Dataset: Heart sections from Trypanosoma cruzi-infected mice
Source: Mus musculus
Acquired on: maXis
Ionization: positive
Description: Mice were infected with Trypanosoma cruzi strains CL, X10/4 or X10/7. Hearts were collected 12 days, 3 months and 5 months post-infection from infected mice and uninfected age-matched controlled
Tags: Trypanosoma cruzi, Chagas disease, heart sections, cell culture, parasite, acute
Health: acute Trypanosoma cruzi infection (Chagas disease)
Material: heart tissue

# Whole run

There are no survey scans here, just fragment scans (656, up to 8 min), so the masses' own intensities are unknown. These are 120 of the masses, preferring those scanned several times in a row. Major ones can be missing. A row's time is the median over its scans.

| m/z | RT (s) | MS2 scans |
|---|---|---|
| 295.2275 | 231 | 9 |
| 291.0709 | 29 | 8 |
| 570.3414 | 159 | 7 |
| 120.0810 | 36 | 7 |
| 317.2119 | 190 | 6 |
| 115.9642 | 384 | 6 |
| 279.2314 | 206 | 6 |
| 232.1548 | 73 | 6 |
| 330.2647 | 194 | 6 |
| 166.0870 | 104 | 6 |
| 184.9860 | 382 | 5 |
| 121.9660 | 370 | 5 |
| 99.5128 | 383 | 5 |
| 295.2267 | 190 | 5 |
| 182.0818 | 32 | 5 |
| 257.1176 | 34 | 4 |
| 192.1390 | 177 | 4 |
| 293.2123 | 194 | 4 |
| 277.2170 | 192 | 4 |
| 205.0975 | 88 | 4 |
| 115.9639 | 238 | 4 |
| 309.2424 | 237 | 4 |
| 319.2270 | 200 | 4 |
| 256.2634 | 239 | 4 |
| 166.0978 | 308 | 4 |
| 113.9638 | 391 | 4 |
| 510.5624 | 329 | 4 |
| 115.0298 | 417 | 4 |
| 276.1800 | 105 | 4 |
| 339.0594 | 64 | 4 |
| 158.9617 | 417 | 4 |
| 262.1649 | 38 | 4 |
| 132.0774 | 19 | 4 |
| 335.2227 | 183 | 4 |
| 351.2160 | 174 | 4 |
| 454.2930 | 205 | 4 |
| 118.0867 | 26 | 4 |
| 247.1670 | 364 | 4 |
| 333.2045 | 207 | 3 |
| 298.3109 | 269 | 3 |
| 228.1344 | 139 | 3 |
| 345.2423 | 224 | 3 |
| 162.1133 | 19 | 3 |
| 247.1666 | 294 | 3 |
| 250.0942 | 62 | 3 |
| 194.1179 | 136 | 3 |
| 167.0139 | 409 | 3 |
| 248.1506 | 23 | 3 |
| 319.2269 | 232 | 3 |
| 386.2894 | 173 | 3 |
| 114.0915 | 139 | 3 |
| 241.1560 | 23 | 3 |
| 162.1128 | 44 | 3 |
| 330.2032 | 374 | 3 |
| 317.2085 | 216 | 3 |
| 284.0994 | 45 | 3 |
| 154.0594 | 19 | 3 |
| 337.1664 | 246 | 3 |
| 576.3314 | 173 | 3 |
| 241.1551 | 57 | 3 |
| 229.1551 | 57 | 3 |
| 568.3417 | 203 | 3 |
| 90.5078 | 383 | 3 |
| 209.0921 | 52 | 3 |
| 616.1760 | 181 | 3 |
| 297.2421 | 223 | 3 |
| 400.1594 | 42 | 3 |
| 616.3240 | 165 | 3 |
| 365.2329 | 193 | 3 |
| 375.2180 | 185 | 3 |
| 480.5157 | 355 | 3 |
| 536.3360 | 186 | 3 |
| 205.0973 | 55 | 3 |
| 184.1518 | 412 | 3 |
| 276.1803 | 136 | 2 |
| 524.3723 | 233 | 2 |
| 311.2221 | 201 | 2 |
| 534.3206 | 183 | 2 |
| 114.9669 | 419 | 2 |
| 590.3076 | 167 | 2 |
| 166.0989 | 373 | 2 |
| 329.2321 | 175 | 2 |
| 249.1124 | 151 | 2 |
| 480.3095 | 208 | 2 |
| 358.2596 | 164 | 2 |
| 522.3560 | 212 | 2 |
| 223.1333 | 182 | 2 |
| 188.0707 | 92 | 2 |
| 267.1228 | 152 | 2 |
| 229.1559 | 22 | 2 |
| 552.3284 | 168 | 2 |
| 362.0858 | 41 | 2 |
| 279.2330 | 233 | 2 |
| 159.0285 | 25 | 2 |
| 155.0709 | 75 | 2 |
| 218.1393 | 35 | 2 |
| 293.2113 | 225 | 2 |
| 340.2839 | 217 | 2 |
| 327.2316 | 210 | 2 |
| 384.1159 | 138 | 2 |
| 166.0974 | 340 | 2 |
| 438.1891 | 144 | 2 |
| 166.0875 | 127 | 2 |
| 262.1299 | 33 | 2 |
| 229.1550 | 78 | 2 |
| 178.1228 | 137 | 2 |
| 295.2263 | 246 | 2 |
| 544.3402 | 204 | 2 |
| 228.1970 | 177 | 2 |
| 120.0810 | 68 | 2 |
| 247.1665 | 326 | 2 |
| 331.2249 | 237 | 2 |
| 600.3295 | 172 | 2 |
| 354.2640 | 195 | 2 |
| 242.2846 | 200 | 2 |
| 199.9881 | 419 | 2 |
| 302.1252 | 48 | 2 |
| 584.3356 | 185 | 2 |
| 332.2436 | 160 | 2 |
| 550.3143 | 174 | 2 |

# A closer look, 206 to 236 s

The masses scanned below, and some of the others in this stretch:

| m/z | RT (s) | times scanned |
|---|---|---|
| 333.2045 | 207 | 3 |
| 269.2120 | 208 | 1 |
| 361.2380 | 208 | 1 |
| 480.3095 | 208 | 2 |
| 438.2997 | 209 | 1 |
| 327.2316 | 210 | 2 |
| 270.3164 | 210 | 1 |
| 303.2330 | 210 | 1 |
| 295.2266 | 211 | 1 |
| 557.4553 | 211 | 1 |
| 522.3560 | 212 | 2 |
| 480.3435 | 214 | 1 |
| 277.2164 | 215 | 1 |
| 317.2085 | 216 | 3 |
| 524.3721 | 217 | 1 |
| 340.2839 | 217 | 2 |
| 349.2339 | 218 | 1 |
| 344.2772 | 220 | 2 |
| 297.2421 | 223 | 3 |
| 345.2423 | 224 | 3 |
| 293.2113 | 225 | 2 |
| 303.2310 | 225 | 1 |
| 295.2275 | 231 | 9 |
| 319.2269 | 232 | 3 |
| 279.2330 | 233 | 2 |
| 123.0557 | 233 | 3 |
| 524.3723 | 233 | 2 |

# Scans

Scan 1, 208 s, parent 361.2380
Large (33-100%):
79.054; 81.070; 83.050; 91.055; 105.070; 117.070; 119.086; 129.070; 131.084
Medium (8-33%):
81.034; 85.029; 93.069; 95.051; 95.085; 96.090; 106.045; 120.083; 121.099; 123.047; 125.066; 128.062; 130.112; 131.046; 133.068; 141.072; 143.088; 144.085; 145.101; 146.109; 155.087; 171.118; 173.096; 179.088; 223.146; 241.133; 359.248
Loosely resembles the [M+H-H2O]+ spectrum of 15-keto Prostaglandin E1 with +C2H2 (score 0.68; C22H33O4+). Tentative formulas, best first: C22H33O4+, score 0.54. If C22H33O4+: peaks explained: 179.088 C14H11+, 173.096 C12H13O+, 171.118 C13H15+, 155.087 C12H11+, 145.101 C11H13+, 141.072 C11H9+, 131.084 C10H11+, 129.070 C10H9+, 119.086 C9H11+, 117.070 C9H9+, 105.070 C8H9+, 95.085 C7H11+, 95.051 C6H7O+, 93.069 C7H9+, 91.055 C7H7+, 85.029 C4H5O2+, 83.050 C5H7O+, 81.070 C6H9+, 81.034 C5H5O+, 79.054 C6H7+.

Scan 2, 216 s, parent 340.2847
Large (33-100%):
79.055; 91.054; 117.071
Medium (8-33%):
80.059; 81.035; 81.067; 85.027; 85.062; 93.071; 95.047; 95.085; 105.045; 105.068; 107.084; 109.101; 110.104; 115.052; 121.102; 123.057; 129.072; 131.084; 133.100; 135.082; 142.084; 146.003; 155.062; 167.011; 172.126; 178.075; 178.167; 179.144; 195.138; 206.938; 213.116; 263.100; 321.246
Best ion formula, uncertain: C20H38NO3+. Estimated probability 0.80.
Peak formulas, by exact mass: 79.055 = C6H7+; 81.035 = C5H5O+; 85.027 = C4H5O2+; 91.054 = C7H7+; 93.071 = C7H9+; 95.085 = C7H11+; 109.101 = C8H13+; 117.071 = C9H9+; 121.102 = C9H13+; 131.084 = C10H11+; 133.100 = C10H13+; 135.082 = C9H11O+; 179.144 = C12H19O+ (loss of C8H19NO2); 195.138 = C12H19O2+ (loss of C8H19NO)

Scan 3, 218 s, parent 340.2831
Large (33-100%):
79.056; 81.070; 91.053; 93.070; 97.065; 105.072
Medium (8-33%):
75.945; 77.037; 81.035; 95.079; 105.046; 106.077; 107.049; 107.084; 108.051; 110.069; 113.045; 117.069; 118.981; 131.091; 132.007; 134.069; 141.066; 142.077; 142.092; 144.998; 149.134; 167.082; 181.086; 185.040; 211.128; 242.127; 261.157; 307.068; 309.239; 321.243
The ion is C20H38NO3+. This scan alone may not settle the call. Estimated probability 0.91.
Peak formulas, by exact mass: 77.037 = C6H5+; 79.056 = C6H7+; 81.035 = C5H5O+; 81.070 = C6H9+; 91.053 = C7H7+; 93.070 = C7H9+; 97.065 = C6H9O+; 107.049 = C7H7O+; 107.084 = C8H11+; 117.069 = C9H9+; 149.134 = C11H17+ (loss of C9H21NO3); 181.086 = C10H13O3+; 309.239 = C19H33O3+ (loss of CH5N)

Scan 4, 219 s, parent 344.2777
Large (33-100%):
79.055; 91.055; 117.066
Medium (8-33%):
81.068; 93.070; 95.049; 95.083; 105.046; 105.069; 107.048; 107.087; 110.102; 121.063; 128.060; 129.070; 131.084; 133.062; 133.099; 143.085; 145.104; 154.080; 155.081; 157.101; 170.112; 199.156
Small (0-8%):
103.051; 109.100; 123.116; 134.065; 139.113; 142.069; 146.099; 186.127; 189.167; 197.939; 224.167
Best ion formula, uncertain: C19H38NO4+. This scan alone may not settle the call. Estimated probability 0.90.
Peak formulas, by exact mass: 79.055 = C6H7+; 81.068 = C6H9+; 91.055 = C7H7+; 93.070 = C7H9+; 95.049 = C6H7O+; 105.069 = C8H9+; 107.048 = C7H7O+; 107.087 = C8H11+; 109.100 = C8H13+; 121.063 = C8H9O+; 123.116 = C9H15+; 129.070 = C10H9+; 139.113 = C9H15O+; 143.085 = C11H11+; 157.101 = C12H13+; 186.127 = C13H16N+

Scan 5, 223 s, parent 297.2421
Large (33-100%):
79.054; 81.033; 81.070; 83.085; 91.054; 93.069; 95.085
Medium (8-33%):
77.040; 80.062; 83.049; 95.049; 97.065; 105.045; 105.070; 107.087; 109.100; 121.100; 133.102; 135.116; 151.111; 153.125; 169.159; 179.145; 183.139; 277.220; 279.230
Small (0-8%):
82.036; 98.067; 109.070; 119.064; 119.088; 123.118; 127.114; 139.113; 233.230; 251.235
The ion is C18H33O3+. Estimated probability 1.00.
Peak formulas, by exact mass: 77.040 = C6H5+; 79.054 = C6H7+; 81.033 = C5H5O+; 81.070 = C6H9+; 83.049 = C5H7O+; 83.085 = C6H11+; 91.054 = C7H7+; 93.069 = C7H9+; 95.049 = C6H7O+; 95.085 = C7H11+; 97.065 = C6H9O+; 105.070 = C8H9+; 107.087 = C8H11+ (loss of C10H22O3); 109.100 = C8H13+ (loss of C10H20O3); 121.100 = C9H13+ (loss of C9H20O3); 123.118 = C9H15+ (loss of C9H18O3); 133.102 = C10H13+; 135.116 = C10H15+ (loss of C8H18O3); 139.113 = C9H15O+ (loss of C9H18O2); 151.111 = C10H15O+ (loss of C8H18O2); 169.159 = C11H21O+ (loss of C7H12O2); 179.145 = C12H19O+ (loss of C6H14O2); 183.139 = C11H19O2+ (loss of C7H14O); 251.235 = C17H31O+ (loss of CH2O2); 279.230 = C18H31O2+ (loss of H2O)

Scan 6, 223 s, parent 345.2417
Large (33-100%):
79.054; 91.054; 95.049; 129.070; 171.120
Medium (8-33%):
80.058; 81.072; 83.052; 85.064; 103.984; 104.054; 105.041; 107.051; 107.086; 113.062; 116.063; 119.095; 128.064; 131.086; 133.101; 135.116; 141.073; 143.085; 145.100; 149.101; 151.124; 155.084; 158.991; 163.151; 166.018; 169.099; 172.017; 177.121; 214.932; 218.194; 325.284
The ion is C22H33O3+. Estimated probability 0.91.
Peak formulas, by exact mass: 79.054 = C6H7+; 85.064 = C5H9O+; 91.054 = C7H7+; 95.049 = C6H7O+; 107.086 = C8H11+; 129.070 = C10H9+; 131.086 = C10H11+; 133.101 = C10H13+; 135.116 = C10H15+; 143.085 = C11H11+; 145.100 = C11H13+; 155.084 = C12H11+ (loss of C10H22O3)

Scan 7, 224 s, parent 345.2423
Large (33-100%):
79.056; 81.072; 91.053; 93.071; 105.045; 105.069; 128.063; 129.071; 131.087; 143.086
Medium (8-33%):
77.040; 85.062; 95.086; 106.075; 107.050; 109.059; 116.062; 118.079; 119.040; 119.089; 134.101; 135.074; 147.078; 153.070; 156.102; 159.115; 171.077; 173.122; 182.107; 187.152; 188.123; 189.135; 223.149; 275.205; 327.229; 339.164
Best ion formula, uncertain: C22H33O3+. Estimated probability 0.86.
Peak formulas, by exact mass: 77.040 = C6H5+; 79.056 = C6H7+; 81.072 = C6H9+; 91.053 = C7H7+; 93.071 = C7H9+; 95.086 = C7H11+; 105.069 = C8H9+; 107.050 = C7H7O+; 129.071 = C10H9+; 131.087 = C10H11+; 143.086 = C11H11+; 153.070 = C12H9+; 159.115 = C12H15+ (loss of C10H18O3); 327.229 = C22H31O2+ (loss of H2O)

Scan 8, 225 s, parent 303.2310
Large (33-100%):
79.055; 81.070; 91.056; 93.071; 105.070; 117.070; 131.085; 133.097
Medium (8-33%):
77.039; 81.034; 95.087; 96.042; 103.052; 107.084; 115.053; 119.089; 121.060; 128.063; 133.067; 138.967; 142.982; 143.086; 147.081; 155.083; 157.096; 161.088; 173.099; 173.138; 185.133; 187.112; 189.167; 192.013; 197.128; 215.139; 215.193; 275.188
The ion is C20H31O2+. Estimated probability 0.99.
Peak formulas, by exact mass: 77.039 = C6H5+; 79.055 = C6H7+; 81.034 = C5H5O+; 81.070 = C6H9+; 91.056 = C7H7+; 93.071 = C7H9+; 95.087 = C7H11+; 105.070 = C8H9+ (loss of C12H22O2); 107.084 = C8H11+ (loss of C12H20O2); 115.053 = C9H7+ (loss of C11H24O2); 117.070 = C9H9+ (loss of C11H22O2); 131.085 = C10H11+ (loss of C10H20O2); 143.086 = C11H11+ (loss of C9H20O2); 147.081 = C10H11O+ (loss of C10H20O); 185.133 = C14H17+ (loss of C6H14O2); 187.112 = C13H15O+ (loss of C7H16O)
Possible structures for C20H30O2 [M+H]+ (probability): Methyl-1-testosterone, CC12C=CC(=O)CC1CCC1C2CCC2(C)C1CCC2(C)O: 0.26; CC1CCC2C3CCC4CC(=O)C=CC4(C)C3CCC12CO: 0.06; CCC12CCC3C(CCC4CC(=O)C=CC43C)C1CCC2O: 0.05; Mibolerone, CC1CC2=CC(=O)CCC2C2CCC3(C)C(CCC3(C)O)C12: 0.03; not listed: 0.60

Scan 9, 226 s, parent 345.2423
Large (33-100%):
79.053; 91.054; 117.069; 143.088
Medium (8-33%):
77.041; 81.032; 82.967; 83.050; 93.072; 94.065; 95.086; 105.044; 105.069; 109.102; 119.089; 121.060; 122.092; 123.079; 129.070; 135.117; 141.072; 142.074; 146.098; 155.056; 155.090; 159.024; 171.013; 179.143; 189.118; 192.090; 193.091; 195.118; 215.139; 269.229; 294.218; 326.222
Best ion formula, uncertain: C22H33O3+. Estimated probability 0.86.
Peak formulas, by exact mass: 79.053 = C6H7+; 81.032 = C5H5O+; 83.050 = C5H7O+; 91.054 = C7H7+; 93.072 = C7H9+; 95.086 = C7H11+; 105.069 = C8H9+; 109.102 = C8H13+; 117.069 = C9H9+; 129.070 = C10H9+; 135.117 = C10H15+; 141.072 = C11H9+; 143.088 = C11H11+; 179.143 = C12H19O+ (loss of C10H14O2); 269.229 = C20H29+ (loss of C2H4O3)

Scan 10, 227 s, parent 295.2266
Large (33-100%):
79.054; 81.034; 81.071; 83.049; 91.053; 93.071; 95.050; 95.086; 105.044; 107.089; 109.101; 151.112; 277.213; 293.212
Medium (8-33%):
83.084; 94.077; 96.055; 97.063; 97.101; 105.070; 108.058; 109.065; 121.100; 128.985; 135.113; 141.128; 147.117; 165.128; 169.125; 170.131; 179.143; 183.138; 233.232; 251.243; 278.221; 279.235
Best ion formula, uncertain: C18H31O3+. Estimated probability 0.80.
Peak formulas, by exact mass: 79.054 = C6H7+; 81.034 = C5H5O+; 81.071 = C6H9+; 83.049 = C5H7O+; 83.084 = C6H11+; 91.053 = C7H7+; 93.071 = C7H9+; 95.050 = C6H7O+; 95.086 = C7H11+; 97.101 = C7H13+ (loss of C11H18O3); 105.070 = C8H9+ (loss of C10H22O3); 109.065 = C7H9O+ (loss of C11H22O2); 109.101 = C8H13+ (loss of C10H18O3); 121.100 = C9H13+ (loss of C9H18O3); 141.128 = C9H17O+ (loss of C9H14O2); 147.117 = C11H15+ (loss of C7H16O3); 151.112 = C10H15O+ (loss of C8H16O2); 165.128 = C11H17O+ (loss of C7H14O2); 179.143 = C12H19O+ (loss of C6H12O2); 183.138 = C11H19O2+ (loss of C7H12O)

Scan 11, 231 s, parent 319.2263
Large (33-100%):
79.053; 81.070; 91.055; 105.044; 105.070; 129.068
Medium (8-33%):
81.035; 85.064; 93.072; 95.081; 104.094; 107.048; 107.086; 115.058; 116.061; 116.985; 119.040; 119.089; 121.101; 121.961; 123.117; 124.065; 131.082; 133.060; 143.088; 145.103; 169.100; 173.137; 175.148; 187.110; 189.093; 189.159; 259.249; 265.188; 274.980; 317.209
C20H31O3+; most likely C20H30O3 as [M+H]+. No structure assigned. Estimated probability 0.90.
Peak formulas, by exact mass: 79.053 = C6H7+; 81.035 = C5H5O+; 81.070 = C6H9+; 85.064 = C5H9O+; 91.055 = C7H7+; 93.072 = C7H9+; 105.070 = C8H9+; 107.048 = C7H7O+; 107.086 = C8H11+; 121.101 = C9H13+ (loss of C11H18O3); 123.117 = C9H15+ (loss of C11H16O3); 129.068 = C10H9+ (loss of C10H22O3); 145.103 = C11H13+ (loss of C9H18O3); 169.100 = C13H13+; 175.148 = C13H19+ (loss of C7H12O3); 187.110 = C13H15O+ (loss of C7H16O2); 189.093 = C12H13O2+ (loss of C8H18O)

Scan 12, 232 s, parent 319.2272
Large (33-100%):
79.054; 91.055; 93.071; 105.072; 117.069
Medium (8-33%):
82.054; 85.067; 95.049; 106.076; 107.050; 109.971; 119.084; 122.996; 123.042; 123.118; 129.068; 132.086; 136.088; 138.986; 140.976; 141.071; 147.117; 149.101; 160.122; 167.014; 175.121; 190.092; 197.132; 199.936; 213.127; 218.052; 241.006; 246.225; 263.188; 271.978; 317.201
The ion is C20H31O3+. Some main peaks are unassigned, so the spectrum may be mixed.

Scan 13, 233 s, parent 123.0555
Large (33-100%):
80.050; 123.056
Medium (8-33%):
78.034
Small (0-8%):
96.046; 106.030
[M+H]+ of C6H6N2O, probably Nicotinamide, NC(=O)c1cccnc1. Estimated probability 0.90.
Peak formulas, by exact mass: 78.034 = C5H4N+ (loss of CH3NO); 80.050 = C5H6N+ (loss of HNCO); 96.046 = C5H6NO+ (loss of HCN); 106.030 = C6H4NO+ (loss of NH3); 123.056 = precursor
Possible structures for C6H6N2O [M+H]+ (probability): Nicotinamide, NC(=O)c1cccnc1: 0.90; not listed: 0.10

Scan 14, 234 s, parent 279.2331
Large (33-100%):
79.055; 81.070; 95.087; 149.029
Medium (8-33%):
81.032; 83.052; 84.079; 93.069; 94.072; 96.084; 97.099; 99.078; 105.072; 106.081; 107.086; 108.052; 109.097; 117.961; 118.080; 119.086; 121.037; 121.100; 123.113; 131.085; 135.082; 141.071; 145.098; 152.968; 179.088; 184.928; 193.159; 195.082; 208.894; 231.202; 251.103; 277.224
By mass alone: 107.086 C8H11+, 95.087 C7H11+, 79.055 C6H7+.

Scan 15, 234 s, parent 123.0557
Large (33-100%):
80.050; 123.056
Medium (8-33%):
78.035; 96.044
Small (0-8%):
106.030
[M+H]+ of C6H6N2O, probably Nicotinamide, NC(=O)c1cccnc1. Estimated probability 0.90.
Peak formulas, by exact mass: 78.035 = C5H4N+ (loss of CH3NO); 80.050 = C5H6N+ (loss of HNCO); 96.044 = C5H6NO+ (loss of HCN); 106.030 = C6H4NO+ (loss of NH3); 123.056 = precursor
Possible structures for C6H6N2O [M+H]+ (probability): Nicotinamide, NC(=O)c1cccnc1: 0.90; not listed: 0.10

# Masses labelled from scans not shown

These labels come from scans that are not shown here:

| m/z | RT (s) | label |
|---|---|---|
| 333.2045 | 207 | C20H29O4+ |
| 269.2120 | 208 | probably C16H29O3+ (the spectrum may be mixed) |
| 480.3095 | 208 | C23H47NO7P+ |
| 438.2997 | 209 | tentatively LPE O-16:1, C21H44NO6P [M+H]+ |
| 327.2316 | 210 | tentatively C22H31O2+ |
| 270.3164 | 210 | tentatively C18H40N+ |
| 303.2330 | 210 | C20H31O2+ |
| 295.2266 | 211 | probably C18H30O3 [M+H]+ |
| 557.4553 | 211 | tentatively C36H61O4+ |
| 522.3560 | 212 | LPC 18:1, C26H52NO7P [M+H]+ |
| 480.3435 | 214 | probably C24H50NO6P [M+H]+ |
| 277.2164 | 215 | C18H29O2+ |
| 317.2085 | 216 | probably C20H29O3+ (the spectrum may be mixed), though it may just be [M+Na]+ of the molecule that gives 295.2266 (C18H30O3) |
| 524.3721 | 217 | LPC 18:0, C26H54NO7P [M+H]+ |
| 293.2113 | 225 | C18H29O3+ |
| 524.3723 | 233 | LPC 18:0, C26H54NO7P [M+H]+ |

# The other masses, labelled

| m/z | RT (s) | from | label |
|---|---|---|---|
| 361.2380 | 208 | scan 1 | unknown |
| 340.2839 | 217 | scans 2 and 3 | tentatively C20H38NO3+ |
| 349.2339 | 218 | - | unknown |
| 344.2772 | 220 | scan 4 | tentatively C19H38NO4+ |
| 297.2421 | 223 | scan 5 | C18H33O3+ |
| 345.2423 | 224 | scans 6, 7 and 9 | C22H33O3+ |
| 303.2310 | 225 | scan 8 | C20H31O2+ |
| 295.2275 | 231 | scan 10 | tentatively C18H31O3+ |
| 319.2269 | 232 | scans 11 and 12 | probably C20H30O3 [M+H]+ |
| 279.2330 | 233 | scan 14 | unknown |
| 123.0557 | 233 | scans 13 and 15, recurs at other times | likely Nicotinamide, C6H6N2O [M+H]+ (perhaps background, or a peak's tail) |